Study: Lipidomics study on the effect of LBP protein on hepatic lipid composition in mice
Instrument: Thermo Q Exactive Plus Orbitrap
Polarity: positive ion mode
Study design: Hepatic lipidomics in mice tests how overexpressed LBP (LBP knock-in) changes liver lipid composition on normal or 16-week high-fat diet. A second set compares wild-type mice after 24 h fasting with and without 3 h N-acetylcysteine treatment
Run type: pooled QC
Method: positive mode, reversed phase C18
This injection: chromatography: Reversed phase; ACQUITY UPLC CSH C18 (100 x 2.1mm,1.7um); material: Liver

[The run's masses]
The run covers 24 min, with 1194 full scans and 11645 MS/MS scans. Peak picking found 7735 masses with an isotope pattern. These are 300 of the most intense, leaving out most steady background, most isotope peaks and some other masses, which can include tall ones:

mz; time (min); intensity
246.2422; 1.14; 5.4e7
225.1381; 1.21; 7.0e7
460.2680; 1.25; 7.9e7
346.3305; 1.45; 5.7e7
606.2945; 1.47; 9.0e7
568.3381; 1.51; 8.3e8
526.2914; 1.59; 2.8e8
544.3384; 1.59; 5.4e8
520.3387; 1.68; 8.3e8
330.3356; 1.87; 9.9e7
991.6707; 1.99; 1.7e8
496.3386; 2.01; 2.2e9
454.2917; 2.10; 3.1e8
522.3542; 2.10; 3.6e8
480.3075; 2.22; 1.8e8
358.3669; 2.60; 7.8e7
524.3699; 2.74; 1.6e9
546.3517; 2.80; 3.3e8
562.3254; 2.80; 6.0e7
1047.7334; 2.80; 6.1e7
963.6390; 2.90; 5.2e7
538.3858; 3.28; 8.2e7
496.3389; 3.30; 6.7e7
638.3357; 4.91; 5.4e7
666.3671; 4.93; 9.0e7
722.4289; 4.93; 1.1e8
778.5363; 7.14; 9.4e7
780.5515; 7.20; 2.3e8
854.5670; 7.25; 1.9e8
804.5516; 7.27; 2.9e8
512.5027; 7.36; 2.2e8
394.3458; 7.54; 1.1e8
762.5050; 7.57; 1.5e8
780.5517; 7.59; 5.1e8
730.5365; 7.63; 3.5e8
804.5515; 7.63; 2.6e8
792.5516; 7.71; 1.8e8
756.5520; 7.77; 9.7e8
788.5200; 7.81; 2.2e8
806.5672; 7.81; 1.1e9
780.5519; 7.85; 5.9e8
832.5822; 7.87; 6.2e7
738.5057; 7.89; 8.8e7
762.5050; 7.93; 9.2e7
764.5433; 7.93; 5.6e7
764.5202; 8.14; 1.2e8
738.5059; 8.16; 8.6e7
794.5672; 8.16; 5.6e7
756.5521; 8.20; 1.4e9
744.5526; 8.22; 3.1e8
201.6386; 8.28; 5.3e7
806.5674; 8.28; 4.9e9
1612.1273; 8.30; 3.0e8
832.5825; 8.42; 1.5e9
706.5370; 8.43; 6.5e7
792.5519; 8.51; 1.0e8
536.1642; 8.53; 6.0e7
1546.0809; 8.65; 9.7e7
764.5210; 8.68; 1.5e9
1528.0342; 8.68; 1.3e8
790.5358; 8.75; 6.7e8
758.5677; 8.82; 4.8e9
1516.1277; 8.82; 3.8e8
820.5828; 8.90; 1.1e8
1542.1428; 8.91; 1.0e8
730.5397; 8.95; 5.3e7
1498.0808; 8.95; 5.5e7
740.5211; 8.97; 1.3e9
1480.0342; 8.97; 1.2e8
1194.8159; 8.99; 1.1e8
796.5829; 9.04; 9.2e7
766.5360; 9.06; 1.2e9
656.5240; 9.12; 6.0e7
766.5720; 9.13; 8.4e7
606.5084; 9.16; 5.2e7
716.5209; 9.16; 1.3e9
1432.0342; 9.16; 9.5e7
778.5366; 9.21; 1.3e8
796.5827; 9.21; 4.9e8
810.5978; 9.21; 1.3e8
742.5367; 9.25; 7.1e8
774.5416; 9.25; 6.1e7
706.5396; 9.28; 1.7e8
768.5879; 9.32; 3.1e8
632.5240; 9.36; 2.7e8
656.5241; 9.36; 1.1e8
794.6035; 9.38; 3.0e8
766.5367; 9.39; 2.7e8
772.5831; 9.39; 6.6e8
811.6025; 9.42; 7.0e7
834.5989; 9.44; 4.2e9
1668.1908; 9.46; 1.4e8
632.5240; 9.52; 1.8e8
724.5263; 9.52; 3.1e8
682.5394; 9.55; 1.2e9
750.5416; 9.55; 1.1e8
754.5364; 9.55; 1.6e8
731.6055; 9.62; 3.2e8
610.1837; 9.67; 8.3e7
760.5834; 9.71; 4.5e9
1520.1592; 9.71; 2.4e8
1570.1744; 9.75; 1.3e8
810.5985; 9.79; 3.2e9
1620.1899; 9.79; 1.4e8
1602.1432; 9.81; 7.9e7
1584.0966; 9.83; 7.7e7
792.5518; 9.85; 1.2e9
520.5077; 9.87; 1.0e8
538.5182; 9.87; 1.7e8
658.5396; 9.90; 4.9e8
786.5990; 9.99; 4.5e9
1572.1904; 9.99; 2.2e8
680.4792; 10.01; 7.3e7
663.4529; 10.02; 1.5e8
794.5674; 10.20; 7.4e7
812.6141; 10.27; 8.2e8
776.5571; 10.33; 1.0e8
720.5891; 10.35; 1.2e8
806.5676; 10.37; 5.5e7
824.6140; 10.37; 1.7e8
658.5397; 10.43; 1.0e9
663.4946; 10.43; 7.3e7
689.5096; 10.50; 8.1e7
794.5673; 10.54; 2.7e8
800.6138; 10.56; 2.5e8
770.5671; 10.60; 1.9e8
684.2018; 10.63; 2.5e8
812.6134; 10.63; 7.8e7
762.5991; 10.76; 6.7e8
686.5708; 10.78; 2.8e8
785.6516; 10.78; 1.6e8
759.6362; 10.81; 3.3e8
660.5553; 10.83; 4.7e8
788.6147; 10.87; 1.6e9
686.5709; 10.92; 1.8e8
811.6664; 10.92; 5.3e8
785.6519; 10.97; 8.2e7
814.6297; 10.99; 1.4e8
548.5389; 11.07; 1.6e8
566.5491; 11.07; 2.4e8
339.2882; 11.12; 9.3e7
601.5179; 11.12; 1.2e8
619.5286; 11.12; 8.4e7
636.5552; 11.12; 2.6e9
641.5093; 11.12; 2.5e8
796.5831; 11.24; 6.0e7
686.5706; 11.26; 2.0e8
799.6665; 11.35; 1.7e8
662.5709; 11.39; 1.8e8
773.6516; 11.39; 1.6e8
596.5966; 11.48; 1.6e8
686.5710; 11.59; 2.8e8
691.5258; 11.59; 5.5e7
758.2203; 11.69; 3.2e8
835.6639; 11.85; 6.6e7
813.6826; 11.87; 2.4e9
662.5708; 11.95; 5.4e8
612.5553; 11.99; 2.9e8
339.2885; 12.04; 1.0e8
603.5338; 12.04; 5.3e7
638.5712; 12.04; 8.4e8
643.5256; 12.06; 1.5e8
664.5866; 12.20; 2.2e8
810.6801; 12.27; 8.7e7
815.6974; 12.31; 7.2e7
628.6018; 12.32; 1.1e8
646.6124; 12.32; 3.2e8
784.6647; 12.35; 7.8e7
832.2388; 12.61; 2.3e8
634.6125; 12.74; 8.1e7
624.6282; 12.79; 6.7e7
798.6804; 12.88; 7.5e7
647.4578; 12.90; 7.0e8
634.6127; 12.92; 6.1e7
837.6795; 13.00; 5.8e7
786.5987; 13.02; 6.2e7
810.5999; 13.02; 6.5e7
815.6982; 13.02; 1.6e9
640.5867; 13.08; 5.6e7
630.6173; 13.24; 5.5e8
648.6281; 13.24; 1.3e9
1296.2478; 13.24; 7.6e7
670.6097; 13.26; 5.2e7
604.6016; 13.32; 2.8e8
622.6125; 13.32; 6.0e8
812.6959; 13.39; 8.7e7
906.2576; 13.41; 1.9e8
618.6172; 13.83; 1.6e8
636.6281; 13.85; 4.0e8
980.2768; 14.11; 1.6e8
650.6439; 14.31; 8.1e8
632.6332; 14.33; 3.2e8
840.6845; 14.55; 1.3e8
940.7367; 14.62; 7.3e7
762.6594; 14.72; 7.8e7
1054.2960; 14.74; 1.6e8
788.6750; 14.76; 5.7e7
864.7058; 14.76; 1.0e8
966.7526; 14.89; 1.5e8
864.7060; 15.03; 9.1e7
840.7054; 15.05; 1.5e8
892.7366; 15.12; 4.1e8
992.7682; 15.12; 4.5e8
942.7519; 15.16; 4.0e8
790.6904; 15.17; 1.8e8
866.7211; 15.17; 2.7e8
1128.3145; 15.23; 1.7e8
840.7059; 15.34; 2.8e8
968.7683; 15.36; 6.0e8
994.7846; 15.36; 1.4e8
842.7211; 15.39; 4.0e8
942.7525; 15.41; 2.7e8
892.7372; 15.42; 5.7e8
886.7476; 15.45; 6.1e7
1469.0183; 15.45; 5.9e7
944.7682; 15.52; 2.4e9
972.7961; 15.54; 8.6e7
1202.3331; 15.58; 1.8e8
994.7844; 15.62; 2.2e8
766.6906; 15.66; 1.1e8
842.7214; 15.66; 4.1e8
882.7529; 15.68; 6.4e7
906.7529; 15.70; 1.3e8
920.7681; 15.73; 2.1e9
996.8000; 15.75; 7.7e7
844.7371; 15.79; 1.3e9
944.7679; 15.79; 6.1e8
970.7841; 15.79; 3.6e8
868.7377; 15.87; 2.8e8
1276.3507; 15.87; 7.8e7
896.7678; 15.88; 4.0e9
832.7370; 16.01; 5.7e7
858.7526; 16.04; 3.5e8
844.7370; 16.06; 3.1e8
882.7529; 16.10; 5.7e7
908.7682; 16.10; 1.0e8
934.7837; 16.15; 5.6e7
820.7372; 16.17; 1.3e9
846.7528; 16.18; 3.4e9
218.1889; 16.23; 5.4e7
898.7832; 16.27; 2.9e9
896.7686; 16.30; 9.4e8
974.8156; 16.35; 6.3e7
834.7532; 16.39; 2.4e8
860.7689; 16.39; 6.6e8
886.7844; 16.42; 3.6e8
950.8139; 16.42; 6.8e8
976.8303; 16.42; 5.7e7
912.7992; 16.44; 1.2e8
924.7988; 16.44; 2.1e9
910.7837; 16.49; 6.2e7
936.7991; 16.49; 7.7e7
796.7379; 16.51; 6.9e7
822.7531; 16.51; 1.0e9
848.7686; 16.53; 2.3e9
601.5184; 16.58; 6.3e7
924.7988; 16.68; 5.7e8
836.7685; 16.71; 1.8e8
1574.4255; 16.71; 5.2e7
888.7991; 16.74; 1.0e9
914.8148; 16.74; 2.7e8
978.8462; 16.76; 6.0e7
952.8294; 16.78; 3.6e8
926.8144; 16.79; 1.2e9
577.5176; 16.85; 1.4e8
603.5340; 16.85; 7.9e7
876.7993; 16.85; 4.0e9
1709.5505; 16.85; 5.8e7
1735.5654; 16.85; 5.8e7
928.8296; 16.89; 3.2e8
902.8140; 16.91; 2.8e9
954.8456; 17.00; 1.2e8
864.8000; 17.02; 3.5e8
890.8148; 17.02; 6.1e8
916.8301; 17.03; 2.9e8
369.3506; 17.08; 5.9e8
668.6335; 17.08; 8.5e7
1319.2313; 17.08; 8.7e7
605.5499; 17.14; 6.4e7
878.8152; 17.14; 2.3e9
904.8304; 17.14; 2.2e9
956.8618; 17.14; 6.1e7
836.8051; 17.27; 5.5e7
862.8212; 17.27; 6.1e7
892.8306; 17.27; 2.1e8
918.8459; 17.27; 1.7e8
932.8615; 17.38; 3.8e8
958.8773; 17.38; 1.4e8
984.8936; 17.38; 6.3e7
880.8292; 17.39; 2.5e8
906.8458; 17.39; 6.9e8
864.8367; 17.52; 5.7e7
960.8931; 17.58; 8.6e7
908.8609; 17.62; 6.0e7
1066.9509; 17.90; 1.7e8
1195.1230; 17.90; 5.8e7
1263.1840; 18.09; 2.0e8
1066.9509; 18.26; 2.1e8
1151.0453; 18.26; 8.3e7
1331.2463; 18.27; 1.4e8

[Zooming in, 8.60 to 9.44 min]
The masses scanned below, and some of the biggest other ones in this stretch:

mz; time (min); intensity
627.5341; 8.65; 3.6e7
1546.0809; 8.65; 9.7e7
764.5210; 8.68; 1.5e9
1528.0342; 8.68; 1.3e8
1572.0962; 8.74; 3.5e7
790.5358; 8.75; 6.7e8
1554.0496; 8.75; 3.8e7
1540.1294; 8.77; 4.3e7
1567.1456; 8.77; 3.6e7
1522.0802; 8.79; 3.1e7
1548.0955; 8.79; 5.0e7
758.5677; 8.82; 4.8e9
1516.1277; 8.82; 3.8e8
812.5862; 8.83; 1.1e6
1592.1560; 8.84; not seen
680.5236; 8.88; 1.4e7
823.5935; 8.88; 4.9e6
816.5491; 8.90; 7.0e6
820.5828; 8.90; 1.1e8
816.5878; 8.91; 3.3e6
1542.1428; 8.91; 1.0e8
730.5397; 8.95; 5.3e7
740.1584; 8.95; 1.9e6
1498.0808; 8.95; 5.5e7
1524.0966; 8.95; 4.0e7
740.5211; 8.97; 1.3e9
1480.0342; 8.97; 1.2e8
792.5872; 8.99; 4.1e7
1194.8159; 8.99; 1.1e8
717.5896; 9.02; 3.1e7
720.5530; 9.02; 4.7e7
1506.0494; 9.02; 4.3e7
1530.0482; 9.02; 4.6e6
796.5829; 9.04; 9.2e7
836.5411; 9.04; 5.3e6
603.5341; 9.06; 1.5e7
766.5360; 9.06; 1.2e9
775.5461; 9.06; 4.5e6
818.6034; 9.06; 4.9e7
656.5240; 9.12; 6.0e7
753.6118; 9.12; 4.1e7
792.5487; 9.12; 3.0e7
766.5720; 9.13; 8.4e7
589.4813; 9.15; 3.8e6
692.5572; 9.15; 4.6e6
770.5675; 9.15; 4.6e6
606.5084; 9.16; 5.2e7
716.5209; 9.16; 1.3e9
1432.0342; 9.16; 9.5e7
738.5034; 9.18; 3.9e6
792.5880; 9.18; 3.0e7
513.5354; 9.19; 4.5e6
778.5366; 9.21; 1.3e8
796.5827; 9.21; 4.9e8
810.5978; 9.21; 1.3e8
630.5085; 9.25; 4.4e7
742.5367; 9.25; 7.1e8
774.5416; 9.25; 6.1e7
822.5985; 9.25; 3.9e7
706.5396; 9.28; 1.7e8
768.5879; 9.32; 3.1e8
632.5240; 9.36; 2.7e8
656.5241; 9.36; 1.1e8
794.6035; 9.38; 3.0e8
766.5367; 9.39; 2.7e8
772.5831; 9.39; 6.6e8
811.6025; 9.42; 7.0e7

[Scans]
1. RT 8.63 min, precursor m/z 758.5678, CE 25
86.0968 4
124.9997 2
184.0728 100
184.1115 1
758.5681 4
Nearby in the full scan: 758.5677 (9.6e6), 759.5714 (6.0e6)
[M+H]+ of PC 34:2, C42H80NO8P. Estimated probability 0.99.
Annotated peaks: 758.5681 precursor | 184.0728 C5H15NO4P+

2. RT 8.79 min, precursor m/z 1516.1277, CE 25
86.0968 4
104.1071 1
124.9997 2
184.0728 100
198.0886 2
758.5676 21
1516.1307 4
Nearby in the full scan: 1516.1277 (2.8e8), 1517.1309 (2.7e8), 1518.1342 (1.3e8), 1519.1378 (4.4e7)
Appears at about the same time as scan 1, and together they fit one molecule, C42H80NO8P, as [M+H]+ there and [2M+H]+ here. [2M+H]+ of PC 34:2, C42H80NO8P. This ion alone may not settle the call. Estimated probability 0.92.
Annotated peaks: 1516.1307 precursor | 184.0728 C5H15NO4P+

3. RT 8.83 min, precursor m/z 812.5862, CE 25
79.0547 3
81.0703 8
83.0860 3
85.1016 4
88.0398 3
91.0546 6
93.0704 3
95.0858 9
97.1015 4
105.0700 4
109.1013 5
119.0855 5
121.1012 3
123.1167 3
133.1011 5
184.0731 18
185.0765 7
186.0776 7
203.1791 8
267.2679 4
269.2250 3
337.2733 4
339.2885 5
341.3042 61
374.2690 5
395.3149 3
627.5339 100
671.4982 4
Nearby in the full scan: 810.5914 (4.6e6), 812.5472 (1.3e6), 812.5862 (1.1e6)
Fragments with one fitting formula: 133.1011 C10H13+, 119.0855 C9H11+, 95.0858 C7H11+, 91.0546 C7H7+, 81.0703 C6H9+. The spectrum may be mixed.

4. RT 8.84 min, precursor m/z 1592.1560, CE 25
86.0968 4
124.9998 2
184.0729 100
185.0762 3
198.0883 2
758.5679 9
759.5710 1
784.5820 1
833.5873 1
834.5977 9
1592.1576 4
Tentative composition C90H165N2O16P2+.
Annotated peaks: 1592.1576 precursor | 184.0729 C5H15NO4P+ | 86.0968 C5H12N+

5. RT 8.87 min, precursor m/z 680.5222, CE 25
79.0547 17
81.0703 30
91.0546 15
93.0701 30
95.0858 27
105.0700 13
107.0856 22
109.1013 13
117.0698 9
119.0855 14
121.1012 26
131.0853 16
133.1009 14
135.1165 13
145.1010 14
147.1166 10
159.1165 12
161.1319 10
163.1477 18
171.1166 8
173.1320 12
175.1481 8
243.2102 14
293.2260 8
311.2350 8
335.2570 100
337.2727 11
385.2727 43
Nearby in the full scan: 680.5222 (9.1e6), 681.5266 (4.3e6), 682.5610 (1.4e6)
Level 3: DG 18:3_22:6 | C43H66O5 | [M+NH4]+.
Annotated peaks: 385.2727 C25H37O3+ | 293.2260 C22H29+ | 243.2102 C18H27+ | 175.1481 C13H19+ | 173.1320 C13H17+ | 171.1166 C13H15+ | 163.1477 C12H19+ | 161.1319 C12H17+ | 159.1165 C12H15+ | 147.1166 C11H15+ | 145.1010 C11H13+ | 135.1165 C10H15+ | 133.1009 C10H13+ | 131.0853 C10H11+ | 121.1012 C9H13+ | 119.0855 C9H11+ | 117.0698 C9H9+ | 109.1013 C8H13+ | 107.0856 C8H11+ | 105.0700 C8H9+ | 95.0858 C7H11+ | 93.0701 C7H9+ | 91.0546 C7H7+ | 81.0703 C6H9+ | 79.0547 C6H7+

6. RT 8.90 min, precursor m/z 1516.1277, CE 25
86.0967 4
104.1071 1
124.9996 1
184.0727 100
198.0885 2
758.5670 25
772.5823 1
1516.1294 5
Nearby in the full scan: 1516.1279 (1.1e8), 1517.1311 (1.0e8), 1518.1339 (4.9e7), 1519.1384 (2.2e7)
This mass peaks at the same time as that of scan 1, and the two masses fit one molecule, C42H80NO8P, as [M+H]+ there and [2M+H]+ here. Likely the lipid PC 34:2 (C42H80NO8P, [2M+H]+). This ion alone may not settle the call. Estimated probability 0.88.
Annotated peaks: 1516.1294 precursor | 184.0727 C5H15NO4P+

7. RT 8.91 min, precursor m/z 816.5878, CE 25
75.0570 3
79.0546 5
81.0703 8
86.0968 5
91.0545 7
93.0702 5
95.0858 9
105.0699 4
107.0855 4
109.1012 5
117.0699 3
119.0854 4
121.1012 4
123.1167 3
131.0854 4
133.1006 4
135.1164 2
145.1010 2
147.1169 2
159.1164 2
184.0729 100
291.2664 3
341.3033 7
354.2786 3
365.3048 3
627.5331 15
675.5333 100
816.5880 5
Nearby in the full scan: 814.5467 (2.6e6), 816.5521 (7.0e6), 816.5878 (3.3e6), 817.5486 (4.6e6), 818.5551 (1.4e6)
A weak lead: PC O-40:8, C48H82NO7P, [M+H]+. Estimated probability 0.56. The spectrum may be mixed.
Annotated peaks: 816.5880 precursor | 627.5331 C41H71O4+ (loss of C7H12NO3P) | 184.0729 C5H15NO4P+ | 121.1012 C9H13+ | 119.0854 C9H11+ | 109.1012 C8H13+ | 95.0858 C7H11+ | 93.0702 C7H9+ | 91.0545 C7H7+ | 86.0968 C5H12N+ | 81.0703 C6H9+ | 79.0546 C6H7+

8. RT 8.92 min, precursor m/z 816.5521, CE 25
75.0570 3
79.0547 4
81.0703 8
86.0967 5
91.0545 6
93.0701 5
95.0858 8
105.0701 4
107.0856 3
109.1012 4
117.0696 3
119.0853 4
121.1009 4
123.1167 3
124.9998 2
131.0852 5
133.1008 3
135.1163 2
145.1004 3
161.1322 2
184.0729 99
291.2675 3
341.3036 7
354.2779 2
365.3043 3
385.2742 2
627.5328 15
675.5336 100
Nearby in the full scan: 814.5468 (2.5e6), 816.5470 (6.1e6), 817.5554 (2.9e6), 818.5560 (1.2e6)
The ion is C47H79NO8P+.

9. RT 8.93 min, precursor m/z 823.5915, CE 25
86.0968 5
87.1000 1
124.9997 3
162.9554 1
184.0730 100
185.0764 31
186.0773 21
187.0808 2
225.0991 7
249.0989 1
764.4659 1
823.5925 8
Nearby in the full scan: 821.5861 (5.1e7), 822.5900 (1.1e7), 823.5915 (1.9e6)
Likely the lipid PC 38:6 (C46H80NO8P, [M+NH4]+). Estimated probability 0.83.
Annotated peaks: 823.5925 precursor | 184.0730 C5H15NO4P+ | 86.0968 C5H12N+

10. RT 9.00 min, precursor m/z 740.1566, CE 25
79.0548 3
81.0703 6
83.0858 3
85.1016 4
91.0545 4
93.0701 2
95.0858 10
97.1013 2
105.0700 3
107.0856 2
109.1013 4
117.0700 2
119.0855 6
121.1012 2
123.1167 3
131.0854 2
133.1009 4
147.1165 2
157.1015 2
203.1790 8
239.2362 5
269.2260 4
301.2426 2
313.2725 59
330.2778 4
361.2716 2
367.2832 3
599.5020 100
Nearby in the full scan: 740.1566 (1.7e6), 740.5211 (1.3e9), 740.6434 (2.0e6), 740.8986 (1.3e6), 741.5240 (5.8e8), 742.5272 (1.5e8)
Fragments with one fitting formula: 119.0855 C9H11+, 95.0858 C7H11+, 81.0703 C6H9+. The spectrum may be mixed.

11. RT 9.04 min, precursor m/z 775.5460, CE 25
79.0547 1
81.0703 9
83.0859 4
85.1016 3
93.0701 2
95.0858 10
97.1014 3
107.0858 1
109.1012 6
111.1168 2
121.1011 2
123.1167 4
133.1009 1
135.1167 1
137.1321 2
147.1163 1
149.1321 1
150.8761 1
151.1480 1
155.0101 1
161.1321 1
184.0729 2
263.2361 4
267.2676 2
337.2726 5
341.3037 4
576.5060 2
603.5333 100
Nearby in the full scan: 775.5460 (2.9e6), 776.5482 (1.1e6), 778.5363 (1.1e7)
Tentative composition C42H80O10P+.
Annotated peaks: 603.5333 C39H71O4+ (loss of C3H9O6P) | 109.1012 C8H13+ | 95.0858 C7H11+ | 81.0703 C6H9+

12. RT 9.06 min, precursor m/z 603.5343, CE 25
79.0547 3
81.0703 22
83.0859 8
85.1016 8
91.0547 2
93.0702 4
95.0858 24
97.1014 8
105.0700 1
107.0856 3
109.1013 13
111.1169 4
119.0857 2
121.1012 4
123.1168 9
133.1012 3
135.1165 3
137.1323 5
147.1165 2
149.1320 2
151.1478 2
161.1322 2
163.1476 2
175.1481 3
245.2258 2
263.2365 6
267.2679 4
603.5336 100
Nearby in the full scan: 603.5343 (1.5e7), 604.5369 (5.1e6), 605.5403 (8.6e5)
The ion is C39H71O4+. Estimated probability 0.99.
Annotated peaks: 603.5336 precursor | 267.2679 C18H35O+ | 263.2365 C18H31O+ | 245.2258 C18H29+ | 175.1481 C13H19+ | 163.1476 C12H19+ | 161.1322 C12H17+ | 151.1478 C11H19+ | 149.1320 C11H17+ | 147.1165 C11H15+ | 137.1323 C10H17+ | 135.1165 C10H15+ | 133.1012 C10H13+ | 123.1168 C9H15+ | 121.1012 C9H13+ | 119.0857 C9H11+ | 111.1169 C8H15+ | 109.1013 C8H13+ | 107.0856 C8H11+ | 105.0700 C8H9+ | 97.1014 C7H13+ | 95.0858 C7H11+ | 93.0702 C7H9+ | 91.0547 C7H7+ | 85.1016 C6H13+ | 83.0859 C6H11+ | 81.0703 C6H9+ | 79.0547 C6H7+

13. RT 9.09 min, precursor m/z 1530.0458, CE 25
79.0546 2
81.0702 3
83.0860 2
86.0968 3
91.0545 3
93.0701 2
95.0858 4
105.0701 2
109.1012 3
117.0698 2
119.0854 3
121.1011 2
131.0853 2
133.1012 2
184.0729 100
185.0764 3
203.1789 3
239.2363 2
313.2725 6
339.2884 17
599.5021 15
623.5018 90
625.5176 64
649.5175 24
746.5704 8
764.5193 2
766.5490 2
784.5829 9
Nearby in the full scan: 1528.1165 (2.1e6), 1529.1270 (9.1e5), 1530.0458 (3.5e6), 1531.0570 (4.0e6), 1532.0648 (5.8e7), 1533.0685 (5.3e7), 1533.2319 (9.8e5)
Tentative composition C84H152N2NaO16P2+. This ion alone may not settle the call. Some main peaks are unassigned, so the spectrum may be mixed.

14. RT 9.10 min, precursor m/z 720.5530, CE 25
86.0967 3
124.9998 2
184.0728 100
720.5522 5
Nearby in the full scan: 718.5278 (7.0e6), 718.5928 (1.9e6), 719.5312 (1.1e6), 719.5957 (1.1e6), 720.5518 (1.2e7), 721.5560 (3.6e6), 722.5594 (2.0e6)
The ion is C39H79NO8P+. Estimated probability 1.00. Likely class: Glycerophospholipids.
Annotated peaks: 720.5522 precursor | 184.0728 C5H15NO4P+

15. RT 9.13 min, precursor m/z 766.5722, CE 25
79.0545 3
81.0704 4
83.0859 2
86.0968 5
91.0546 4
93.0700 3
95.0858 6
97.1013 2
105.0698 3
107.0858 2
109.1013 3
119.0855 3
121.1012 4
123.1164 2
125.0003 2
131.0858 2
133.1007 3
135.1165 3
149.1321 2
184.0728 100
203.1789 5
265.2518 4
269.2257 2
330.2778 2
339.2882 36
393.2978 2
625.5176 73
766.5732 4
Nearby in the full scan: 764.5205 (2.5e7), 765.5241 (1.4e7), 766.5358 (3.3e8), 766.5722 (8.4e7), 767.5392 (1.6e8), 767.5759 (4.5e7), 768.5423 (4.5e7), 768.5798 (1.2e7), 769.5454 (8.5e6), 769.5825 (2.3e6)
The ion is C44H81NO7P+. Estimated probability 0.90.
Annotated peaks: 766.5732 precursor | 203.1789 C15H23+ | 184.0728 C5H15NO4P+ | 95.0858 C7H11+ | 86.0968 C5H12N+ | 81.0704 C6H9+

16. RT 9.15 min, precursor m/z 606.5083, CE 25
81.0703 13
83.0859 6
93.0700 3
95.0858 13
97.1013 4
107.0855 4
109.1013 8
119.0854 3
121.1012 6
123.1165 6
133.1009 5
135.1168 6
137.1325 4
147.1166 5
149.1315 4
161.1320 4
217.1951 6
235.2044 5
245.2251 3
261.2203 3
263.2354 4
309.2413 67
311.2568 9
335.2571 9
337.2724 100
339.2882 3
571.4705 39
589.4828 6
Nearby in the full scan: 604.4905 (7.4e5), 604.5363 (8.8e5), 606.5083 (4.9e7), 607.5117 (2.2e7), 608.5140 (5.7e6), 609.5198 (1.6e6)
Fragments are those of a diacylglycerol. Mass fits DG 16:2_18:2, C37H64O5, as [M+NH4]+.
Annotated peaks: 589.4828 C37H65O5+ (loss of NH3) | 571.4705 C37H63O4+ (loss of H2O + NH3) | 217.1951 C16H25+ | 147.1166 C11H15+ | 135.1168 C10H15+ | 133.1009 C10H13+ | 123.1165 C9H15+ | 121.1012 C9H13+ | 109.1013 C8H13+ | 107.0855 C8H11+ | 95.0858 C7H11+ | 83.0859 C6H11+ | 81.0703 C6H9+

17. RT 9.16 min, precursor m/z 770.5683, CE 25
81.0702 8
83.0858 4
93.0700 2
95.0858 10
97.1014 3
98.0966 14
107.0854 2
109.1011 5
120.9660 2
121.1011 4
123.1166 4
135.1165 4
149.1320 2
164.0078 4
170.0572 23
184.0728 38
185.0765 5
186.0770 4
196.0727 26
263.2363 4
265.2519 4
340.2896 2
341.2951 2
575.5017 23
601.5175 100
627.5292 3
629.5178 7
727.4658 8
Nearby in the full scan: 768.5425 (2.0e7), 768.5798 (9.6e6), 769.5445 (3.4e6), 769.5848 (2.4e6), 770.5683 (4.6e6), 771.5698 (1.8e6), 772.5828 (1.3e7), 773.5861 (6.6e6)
[M+H]+ of PE 38:3, C43H80NO8P. Estimated probability 0.93.
Annotated peaks: 629.5178 C40H69O5+ | 601.5175 C39H69O4+ (loss of C4H12NO4P) | 196.0727 C6H15NO4P+ | 184.0728 C5H15NO4P+ | 170.0572 C4H13NO4P+ | 109.1011 C8H13+ | 98.0966 C6H12N+ | 95.0858 C7H11+ | 81.0702 C6H9+

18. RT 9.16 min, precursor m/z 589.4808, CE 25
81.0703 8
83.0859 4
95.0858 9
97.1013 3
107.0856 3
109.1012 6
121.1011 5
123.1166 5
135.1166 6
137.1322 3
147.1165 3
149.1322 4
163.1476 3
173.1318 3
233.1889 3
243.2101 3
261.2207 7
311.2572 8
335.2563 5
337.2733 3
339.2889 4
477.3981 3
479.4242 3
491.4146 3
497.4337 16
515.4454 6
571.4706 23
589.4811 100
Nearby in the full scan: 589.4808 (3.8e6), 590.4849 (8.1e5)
Elutes with scan 16, and together they fit one molecule, C37H64O5, as [M+NH4]+ there and [M+H]+ here. So this ion is probably C37H65O5+.
Annotated peaks: 589.4811 precursor | 571.4706 C37H63O4+ (loss of H2O) | 515.4454 C34H59O3+ (loss of C3H6O2) | 479.4242 C34H55O+ | 339.2889 C21H39O3+ | 337.2733 C21H37O3+ | 311.2572 C19H35O3+ | 261.2207 C18H29O+ | 243.2101 C18H27+ | 163.1476 C12H19+ | 149.1322 C11H17+ | 147.1165 C11H15+ | 137.1322 C10H17+ | 135.1166 C10H15+ | 123.1166 C9H15+ | 121.1011 C9H13+ | 109.1012 C8H13+ | 107.0856 C8H11+ | 97.1013 C7H13+ | 95.0858 C7H11+ | 83.0859 C6H11+ | 81.0703 C6H9+

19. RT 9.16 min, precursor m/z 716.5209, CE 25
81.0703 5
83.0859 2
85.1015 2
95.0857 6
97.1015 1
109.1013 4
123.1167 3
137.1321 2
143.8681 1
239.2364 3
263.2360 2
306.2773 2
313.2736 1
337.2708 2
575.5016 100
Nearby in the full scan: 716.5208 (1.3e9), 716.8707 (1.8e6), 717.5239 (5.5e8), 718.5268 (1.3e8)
Lipid: PE 34:2 (C39H74NO8P, [M+H]+). Only the total of carbons and double bonds is known.
Annotated peaks: 95.0857 C7H11+ | 81.0703 C6H9+

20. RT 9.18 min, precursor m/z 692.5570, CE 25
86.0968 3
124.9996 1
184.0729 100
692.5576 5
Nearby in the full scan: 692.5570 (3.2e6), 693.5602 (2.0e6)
[M+H]+ of PC O-30:0, C38H78NO7P. Estimated probability 1.00.
Annotated peaks: 692.5576 precursor | 184.0729 C5H15NO4P+

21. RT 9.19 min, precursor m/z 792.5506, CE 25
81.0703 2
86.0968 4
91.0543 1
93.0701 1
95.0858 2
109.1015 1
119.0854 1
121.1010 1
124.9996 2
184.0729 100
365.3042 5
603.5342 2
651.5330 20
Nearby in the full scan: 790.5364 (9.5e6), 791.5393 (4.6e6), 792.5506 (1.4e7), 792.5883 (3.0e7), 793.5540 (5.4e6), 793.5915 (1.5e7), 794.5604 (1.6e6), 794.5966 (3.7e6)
The ion is C43H80NNaO8P+. This ion alone may not settle the call. Estimated probability 0.98.
Annotated peaks: 651.5330 C41H72NaO4+ (loss of C2H8NO4P) | 86.0968 C5H12N+

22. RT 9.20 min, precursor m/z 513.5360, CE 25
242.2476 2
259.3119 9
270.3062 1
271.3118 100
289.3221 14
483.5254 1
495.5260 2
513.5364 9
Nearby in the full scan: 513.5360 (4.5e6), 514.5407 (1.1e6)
Ranked ion formulas (unconfirmed): C32H69N2O2+ 0.15.

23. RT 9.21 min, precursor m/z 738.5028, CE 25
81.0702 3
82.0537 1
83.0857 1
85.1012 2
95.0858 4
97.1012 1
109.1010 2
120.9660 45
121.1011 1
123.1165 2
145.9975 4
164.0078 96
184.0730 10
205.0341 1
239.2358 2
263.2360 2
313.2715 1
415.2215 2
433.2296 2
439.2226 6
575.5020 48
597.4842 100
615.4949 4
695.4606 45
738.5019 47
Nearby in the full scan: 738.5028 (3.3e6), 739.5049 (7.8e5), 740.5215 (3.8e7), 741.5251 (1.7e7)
Comes out with scan 19, and together they fit one molecule, C39H74NO8P, as [M+H]+ there and [M+Na]+ here. The ion is then C39H74NNaO8P+.
Annotated peaks: 738.5019 precursor | 695.4606 C37H69NaO8P+ (loss of C2H5N) | 597.4842 C37H66NaO4+ (loss of C2H8NO4P) | 439.2226 C21H37NaO6P+ | 164.0078 C2H8NNaO4P+

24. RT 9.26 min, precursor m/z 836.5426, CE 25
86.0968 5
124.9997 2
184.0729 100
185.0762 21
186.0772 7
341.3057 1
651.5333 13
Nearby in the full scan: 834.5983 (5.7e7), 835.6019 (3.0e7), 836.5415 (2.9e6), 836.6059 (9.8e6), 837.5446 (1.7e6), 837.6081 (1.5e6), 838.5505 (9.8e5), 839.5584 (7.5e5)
C46H79NO10P+; most likely C46H78NO10P as [M+H]+. No structure assigned. Estimated probability 0.97. Likely class: Glycerophospholipids.
Annotated peaks: 184.0729 C5H15NO4P+ | 86.0968 C5H12N+

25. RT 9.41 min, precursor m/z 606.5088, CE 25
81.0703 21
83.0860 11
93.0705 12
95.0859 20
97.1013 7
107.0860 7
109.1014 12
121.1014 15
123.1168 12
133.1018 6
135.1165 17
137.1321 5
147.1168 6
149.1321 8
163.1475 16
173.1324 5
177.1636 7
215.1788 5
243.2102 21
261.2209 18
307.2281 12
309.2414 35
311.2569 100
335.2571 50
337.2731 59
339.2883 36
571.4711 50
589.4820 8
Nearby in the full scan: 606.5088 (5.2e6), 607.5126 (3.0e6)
[M+NH4]+ of DG 34:4, C37H64O5 (rule-based lipid annotation).
Annotated peaks: 589.4820 C37H65O5+ (loss of NH3) | 571.4711 C37H63O4+ (loss of H2O + NH3) | 337.2731 C21H37O3+ | 335.2571 C21H35O3+ | 307.2281 C19H31O3+ | 261.2209 C18H29O+ | 243.2102 C18H27+ | 215.1788 C16H23+ | 177.1636 C13H21+ | 173.1324 C13H17+ | 163.1475 C12H19+ | 149.1321 C11H17+ | 147.1168 C11H15+ | 137.1321 C10H17+ | 135.1165 C10H15+ | 133.1018 C10H13+ | 123.1168 C9H15+ | 121.1014 C9H13+ | 109.1014 C8H13+ | 107.0860 C8H11+ | 97.1013 C7H13+ | 95.0859 C7H11+ | 93.0705 C7H9+ | 83.0860 C6H11+ | 81.0703 C6H9+

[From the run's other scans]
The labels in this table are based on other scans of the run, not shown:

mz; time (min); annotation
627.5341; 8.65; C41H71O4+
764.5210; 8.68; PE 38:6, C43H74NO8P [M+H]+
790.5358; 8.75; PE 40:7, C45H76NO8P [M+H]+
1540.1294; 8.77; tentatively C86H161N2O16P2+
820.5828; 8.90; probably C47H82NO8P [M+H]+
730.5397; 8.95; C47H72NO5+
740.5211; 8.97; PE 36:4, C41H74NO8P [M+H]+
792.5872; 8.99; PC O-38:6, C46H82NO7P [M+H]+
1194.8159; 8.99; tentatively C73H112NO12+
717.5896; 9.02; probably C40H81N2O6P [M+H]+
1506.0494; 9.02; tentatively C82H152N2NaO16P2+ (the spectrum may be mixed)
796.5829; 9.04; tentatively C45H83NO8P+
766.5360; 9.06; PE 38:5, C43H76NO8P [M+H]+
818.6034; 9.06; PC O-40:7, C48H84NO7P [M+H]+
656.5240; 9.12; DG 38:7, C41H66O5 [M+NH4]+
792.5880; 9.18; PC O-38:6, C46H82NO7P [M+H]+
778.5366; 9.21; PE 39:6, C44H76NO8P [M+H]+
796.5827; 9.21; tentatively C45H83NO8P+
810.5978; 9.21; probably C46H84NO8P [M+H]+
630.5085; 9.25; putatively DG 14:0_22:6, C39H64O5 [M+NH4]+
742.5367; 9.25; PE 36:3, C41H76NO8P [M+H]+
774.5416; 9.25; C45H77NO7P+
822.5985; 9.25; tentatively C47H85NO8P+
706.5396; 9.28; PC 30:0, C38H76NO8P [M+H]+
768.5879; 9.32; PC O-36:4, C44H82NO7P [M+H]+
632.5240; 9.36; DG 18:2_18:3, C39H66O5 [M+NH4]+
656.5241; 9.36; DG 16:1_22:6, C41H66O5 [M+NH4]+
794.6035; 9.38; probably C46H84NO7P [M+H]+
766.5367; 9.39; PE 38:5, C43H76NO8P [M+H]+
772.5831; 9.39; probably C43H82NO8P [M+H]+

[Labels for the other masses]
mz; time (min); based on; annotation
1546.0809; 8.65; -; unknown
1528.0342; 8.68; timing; probably [2M+H]+ of the molecule that gives 764.5210 (PE 38:6)
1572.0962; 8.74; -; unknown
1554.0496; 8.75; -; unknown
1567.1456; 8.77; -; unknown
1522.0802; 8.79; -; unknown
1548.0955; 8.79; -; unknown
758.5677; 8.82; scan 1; PC 34:2, C42H80NO8P [M+H]+
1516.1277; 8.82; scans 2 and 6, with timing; probably [2M+H]+ of the molecule that gives 758.5677 (PC 34:2)
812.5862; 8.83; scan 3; unknown
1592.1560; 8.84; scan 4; tentatively C90H165N2O16P2+ (not in the survey scan, so doubtful)
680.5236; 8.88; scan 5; DG 18:3_22:6, C43H66O5 [M+NH4]+
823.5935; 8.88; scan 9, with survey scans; probably an isotope peak of 820.5828, and not the ion that its scan alone suggests
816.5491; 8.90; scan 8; probably C47H79NO8P+
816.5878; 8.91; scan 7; tentatively PC O-40:8, C48H82NO7P [M+H]+ (the spectrum may be mixed)
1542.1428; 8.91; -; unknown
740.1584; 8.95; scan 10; unknown
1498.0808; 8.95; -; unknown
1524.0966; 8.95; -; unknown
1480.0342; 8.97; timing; probably [2M+H]+ of the molecule that gives 740.5211 (PE 36:4)
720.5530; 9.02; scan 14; C39H79NO8P+
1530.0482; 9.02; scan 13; tentatively C84H152N2NaO16P2+ (the spectrum may be mixed)
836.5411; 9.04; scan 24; probably C46H78NO10P [M+H]+
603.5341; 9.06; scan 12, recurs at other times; C39H71O4+ (perhaps background, or a peak's tail)
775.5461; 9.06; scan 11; tentatively C42H80O10P+
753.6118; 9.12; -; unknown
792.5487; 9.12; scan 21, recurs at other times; probably C43H80NNaO8P+ (perhaps background, or a peak's tail)
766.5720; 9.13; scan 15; C44H81NO7P+
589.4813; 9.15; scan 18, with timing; probably [M+H]+ of the molecule that gives 606.5084 (DG 16:2_18:2)
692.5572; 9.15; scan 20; PC O-30:0, C38H78NO7P [M+H]+
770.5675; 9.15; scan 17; PE 38:3, C43H80NO8P [M+H]+
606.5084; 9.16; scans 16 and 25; DG 16:2_18:2, C37H64O5 [M+NH4]+
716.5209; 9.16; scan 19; PE 34:2, C39H74NO8P [M+H]+
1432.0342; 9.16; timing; probably [2M+H]+ of the molecule that gives 716.5209 (PE 34:2)
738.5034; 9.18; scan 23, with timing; probably [M+Na]+ of the molecule that gives 716.5209 (PE 34:2)
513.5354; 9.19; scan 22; unknown
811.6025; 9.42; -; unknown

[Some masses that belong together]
- At 8.68 min, 2 masses probably come from one molecule, PE 38:6 (C43H74NO8P): 764.5210 [M+H]+ and 1528.0342 [2M+H]+.
- At 8.82 min, 2 masses probably come from one molecule, PC 34:2 (C42H80NO8P): 758.5677 [M+H]+ and 1516.1277 [2M+H]+.
- At 8.97 min, 2 masses probably come from one molecule, PE 36:4 (C41H74NO8P): 740.5211 [M+H]+ and 1480.0342 [2M+H]+.
- At 9.16 min, 3 masses probably come from one molecule, PE 34:2 (C39H74NO8P): 716.5209 [M+H]+, 738.5034 [M+Na]+ and 1432.0342 [2M+H]+.
- At 9.16 min, 2 masses probably come from one molecule, DG 16:2_18:2 (C37H64O5): 606.5084 [M+NH4]+ and 589.4813 [M+H]+.